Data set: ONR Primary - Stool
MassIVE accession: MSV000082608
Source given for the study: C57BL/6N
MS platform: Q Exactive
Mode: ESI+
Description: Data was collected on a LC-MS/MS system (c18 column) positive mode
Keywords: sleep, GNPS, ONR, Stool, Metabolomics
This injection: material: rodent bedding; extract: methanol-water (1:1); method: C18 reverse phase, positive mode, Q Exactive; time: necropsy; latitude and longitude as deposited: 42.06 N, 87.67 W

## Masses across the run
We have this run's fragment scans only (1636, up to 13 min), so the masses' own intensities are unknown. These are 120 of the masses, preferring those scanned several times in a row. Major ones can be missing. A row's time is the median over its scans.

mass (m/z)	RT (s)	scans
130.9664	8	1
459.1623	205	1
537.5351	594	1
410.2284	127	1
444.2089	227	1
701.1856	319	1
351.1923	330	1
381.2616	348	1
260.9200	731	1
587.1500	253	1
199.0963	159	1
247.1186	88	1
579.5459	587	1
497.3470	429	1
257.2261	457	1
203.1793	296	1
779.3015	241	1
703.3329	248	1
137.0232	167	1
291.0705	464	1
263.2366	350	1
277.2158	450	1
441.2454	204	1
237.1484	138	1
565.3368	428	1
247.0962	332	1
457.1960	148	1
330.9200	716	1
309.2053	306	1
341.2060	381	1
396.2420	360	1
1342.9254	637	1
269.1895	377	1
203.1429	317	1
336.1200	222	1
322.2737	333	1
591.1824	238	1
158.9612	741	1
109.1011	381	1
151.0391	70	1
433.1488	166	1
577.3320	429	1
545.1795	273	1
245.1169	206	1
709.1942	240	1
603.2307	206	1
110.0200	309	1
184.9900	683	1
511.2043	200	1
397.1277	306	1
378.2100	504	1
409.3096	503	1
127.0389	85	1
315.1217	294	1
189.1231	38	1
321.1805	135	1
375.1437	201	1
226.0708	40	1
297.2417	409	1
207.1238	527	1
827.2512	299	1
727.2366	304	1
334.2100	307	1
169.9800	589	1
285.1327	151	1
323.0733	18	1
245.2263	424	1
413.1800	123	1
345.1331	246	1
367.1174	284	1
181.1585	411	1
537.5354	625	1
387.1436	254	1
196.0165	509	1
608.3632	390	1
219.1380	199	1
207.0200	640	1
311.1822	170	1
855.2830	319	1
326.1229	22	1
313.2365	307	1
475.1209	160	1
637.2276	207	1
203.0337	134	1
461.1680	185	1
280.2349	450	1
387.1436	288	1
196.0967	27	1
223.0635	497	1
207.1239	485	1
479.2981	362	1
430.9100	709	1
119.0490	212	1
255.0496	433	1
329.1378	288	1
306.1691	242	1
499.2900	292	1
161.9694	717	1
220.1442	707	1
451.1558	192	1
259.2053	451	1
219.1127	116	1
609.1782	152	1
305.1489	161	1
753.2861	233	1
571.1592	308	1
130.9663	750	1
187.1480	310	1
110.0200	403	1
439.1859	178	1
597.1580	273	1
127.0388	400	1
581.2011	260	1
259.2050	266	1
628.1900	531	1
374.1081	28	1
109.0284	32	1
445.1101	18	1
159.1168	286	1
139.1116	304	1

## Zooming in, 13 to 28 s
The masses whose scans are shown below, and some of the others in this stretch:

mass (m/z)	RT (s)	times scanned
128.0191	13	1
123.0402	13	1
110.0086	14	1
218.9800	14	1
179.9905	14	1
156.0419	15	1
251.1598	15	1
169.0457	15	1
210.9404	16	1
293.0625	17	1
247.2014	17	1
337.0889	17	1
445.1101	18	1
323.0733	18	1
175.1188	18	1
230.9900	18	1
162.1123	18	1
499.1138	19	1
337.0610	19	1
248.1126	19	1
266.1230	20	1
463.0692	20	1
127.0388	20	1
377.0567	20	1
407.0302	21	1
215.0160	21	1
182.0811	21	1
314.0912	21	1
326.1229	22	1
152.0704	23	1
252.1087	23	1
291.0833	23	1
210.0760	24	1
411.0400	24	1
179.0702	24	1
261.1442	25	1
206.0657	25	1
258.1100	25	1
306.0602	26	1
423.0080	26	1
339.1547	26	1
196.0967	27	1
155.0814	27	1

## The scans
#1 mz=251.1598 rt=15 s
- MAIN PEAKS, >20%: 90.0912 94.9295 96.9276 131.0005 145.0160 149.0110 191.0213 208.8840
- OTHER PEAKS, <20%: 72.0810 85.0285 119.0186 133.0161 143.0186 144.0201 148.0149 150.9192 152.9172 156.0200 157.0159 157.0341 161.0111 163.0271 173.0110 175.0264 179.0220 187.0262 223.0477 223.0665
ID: The ion is C10H23N2O5+. This scan alone may not settle the call. Some main peaks are unassigned, so the spectrum may be mixed.

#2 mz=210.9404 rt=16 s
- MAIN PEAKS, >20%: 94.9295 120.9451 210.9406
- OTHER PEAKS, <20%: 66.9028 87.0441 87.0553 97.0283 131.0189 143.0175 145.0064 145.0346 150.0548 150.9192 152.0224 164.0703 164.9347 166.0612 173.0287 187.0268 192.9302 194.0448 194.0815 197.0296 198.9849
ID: Reads as inorganic or metal-containing ion. This scan alone may not settle the call. Confidence 0.78.

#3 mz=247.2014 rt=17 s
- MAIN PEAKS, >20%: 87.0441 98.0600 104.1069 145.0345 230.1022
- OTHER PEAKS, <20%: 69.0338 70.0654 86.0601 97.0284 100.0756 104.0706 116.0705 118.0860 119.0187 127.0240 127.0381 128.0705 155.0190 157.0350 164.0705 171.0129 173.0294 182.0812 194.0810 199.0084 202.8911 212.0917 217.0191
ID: Best ion formula, uncertain: C12H27N2O3+. Confidence 0.69.

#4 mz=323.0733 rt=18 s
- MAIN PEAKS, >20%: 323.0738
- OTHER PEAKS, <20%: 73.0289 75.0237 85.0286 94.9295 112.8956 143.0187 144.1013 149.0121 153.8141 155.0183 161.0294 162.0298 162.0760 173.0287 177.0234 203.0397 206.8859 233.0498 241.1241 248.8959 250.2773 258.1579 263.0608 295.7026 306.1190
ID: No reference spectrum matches. Formula: undetermined. Low-mass fragments fit 162.0760 C6H12NO4+, 85.0286 C4H5O2+, 73.0289 C3H5O2+.

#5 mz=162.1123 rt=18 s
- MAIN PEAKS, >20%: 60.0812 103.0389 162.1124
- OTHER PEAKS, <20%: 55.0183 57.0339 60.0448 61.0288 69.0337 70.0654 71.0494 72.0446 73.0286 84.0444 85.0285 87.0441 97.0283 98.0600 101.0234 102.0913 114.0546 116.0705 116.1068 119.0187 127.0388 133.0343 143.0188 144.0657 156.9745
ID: The ion is C7H16NO3+. Confidence 1.00.

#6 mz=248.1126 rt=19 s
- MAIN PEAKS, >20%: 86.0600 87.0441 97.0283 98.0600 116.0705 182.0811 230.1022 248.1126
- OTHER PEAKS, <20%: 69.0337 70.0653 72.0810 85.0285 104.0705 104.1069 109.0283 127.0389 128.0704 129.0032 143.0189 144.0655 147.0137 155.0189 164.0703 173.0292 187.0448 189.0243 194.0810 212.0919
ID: The ion is C10H18NO6+. Confidence 1.00.

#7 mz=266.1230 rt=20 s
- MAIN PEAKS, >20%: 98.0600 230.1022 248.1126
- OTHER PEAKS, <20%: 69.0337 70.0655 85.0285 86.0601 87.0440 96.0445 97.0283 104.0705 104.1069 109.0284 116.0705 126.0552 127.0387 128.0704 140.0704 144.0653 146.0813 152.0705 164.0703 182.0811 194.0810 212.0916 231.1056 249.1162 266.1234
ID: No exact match. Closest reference: a known compound, O=CC(NCC(O)C(O)CO)C(O)C(O)C(O)CO ([M+H]+ 284.1340), shifted by -18.0106 (-H2O). Ion formula C10H20NO7+. The link is tentative.

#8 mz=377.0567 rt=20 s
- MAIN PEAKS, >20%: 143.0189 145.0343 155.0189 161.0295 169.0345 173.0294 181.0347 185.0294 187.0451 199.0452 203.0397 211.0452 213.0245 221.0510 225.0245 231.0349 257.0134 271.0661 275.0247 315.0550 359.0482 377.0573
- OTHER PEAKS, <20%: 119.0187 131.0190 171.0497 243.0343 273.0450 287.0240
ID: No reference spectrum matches. Tentative formulas, best first: C11H13N4O11+ 0.67. Top candidate: [M+H]+ of C11H12N4O11.

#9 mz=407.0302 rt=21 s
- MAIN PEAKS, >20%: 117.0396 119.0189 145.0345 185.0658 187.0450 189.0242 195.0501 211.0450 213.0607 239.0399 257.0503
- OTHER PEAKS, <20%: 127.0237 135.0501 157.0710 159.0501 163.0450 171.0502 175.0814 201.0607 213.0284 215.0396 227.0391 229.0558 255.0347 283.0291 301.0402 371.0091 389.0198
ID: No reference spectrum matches. Formula: undetermined. Precursor loses H2O to 389.0198, 2 H2O to 371.0091.

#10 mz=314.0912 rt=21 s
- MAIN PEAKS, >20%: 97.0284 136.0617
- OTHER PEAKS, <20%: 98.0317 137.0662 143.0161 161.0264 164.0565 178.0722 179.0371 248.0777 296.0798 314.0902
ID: Putatively 5'-Deoxy-5'-(methylsulfinyl)adenosine (C11H15N5O4S, [M+H]+): CS(=O)CC1OC(n2cnc3c(N)ncnc32)C(O)C1O

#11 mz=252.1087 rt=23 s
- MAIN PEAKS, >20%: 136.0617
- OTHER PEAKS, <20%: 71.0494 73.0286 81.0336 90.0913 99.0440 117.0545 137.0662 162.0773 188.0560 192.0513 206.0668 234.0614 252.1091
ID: Neutral formula C10H13N5O3 ([M+H]+); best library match Deoxyadenosine, SMILES Nc1ncnc2c1ncn2C1CC(O)C(CO)O1.

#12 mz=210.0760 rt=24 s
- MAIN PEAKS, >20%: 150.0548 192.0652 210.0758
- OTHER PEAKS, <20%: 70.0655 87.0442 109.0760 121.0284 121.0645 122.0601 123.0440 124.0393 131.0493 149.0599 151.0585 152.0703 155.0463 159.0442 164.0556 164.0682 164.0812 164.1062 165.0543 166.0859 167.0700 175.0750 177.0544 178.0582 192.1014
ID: Likely formula C10H11NO4 ([M+H]+, ion C10H12NO4+). Confidence 0.84.

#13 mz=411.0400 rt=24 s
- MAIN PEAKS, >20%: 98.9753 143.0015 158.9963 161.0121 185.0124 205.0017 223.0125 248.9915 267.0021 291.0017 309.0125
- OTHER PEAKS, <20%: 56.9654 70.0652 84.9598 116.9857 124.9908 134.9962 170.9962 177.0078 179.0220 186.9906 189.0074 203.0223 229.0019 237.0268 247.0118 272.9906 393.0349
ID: Reads as metal adduct ion. Confidence 0.57.

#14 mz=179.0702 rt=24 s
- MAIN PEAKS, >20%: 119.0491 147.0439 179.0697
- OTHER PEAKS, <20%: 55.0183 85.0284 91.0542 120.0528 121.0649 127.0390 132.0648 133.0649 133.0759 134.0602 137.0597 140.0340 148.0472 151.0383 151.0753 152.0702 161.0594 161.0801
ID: The ion is C10H11O3+. Confidence 1.00.

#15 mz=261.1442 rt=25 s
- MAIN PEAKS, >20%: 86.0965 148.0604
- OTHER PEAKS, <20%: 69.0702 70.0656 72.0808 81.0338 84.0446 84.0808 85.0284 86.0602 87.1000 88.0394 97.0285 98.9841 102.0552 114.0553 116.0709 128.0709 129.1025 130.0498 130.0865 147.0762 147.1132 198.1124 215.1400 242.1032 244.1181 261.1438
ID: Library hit: Leu-Glu; C11H20N2O5; [M+H]+; CC(C)CC(N)C(=O)NC(CCC(=O)O)C(=O)O. Stereochemistry is not determined.

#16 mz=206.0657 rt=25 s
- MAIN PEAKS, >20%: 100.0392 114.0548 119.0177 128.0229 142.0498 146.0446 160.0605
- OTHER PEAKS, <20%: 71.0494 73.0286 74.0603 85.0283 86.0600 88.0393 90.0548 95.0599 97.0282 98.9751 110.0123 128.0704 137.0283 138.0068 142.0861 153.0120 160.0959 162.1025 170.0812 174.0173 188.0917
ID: Best ion formula, uncertain: C7H12NO6+. This spectrum alone may not be enough to confirm it. Confidence 0.82.

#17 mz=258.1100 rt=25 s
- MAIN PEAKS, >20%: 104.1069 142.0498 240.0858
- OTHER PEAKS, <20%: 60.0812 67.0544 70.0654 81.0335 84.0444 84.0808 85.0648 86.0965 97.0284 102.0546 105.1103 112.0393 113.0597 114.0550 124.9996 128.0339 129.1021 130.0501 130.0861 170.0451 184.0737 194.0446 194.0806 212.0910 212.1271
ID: The ion is C8H21NO6P+. Confidence 1.00.

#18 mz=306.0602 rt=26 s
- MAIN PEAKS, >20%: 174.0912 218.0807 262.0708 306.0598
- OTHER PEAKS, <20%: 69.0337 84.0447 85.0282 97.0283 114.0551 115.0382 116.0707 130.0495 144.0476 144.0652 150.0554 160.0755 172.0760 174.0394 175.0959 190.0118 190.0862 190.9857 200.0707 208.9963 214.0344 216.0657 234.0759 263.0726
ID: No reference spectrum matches. Tentative formulas, best first: C14H12NO7+ 0.86. Top candidate: [M+H]+ of C14H11NO7. Precursor loses CO2 to 262.0708. Low-mass fragments fit 97.0283 C5H5O2+.

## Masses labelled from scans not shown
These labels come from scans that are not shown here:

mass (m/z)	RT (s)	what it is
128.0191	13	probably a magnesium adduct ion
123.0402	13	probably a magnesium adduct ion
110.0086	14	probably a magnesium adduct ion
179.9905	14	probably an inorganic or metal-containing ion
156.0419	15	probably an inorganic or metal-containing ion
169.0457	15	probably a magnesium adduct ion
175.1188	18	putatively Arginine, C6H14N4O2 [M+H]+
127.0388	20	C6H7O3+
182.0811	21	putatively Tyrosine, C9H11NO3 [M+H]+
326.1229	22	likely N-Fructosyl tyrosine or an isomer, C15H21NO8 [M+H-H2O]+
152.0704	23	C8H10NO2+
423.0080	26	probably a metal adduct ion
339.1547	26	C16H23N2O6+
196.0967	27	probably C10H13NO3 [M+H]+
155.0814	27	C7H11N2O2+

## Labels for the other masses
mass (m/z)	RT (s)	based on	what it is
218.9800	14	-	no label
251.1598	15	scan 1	probably C10H23N2O5+ (the spectrum may be mixed)
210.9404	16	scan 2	probably an inorganic or metal-containing ion
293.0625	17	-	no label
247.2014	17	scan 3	tentatively C12H27N2O3+
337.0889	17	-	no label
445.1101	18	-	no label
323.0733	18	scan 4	no label
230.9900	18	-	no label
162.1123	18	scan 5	C7H16NO3+
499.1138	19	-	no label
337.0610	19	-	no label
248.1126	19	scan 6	C10H18NO6+
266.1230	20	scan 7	C10H20NO7+
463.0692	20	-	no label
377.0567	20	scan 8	no label
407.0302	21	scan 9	no label
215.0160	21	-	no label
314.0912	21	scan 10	putatively 5'-Deoxy-5'-(methylsulfinyl)adenosine, C11H15N5O4S [M+H]+
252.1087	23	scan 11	putatively Deoxyadenosine, C10H13N5O3 [M+H]+
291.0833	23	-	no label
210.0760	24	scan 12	probably C10H11NO4 [M+H]+
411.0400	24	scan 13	probably a metal adduct ion
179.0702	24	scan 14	C10H11O3+
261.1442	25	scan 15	putatively Leu-Glu or an isomer, C11H20N2O5 [M+H]+
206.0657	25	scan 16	tentatively C7H12NO6+
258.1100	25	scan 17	C8H21NO6P+
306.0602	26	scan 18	no label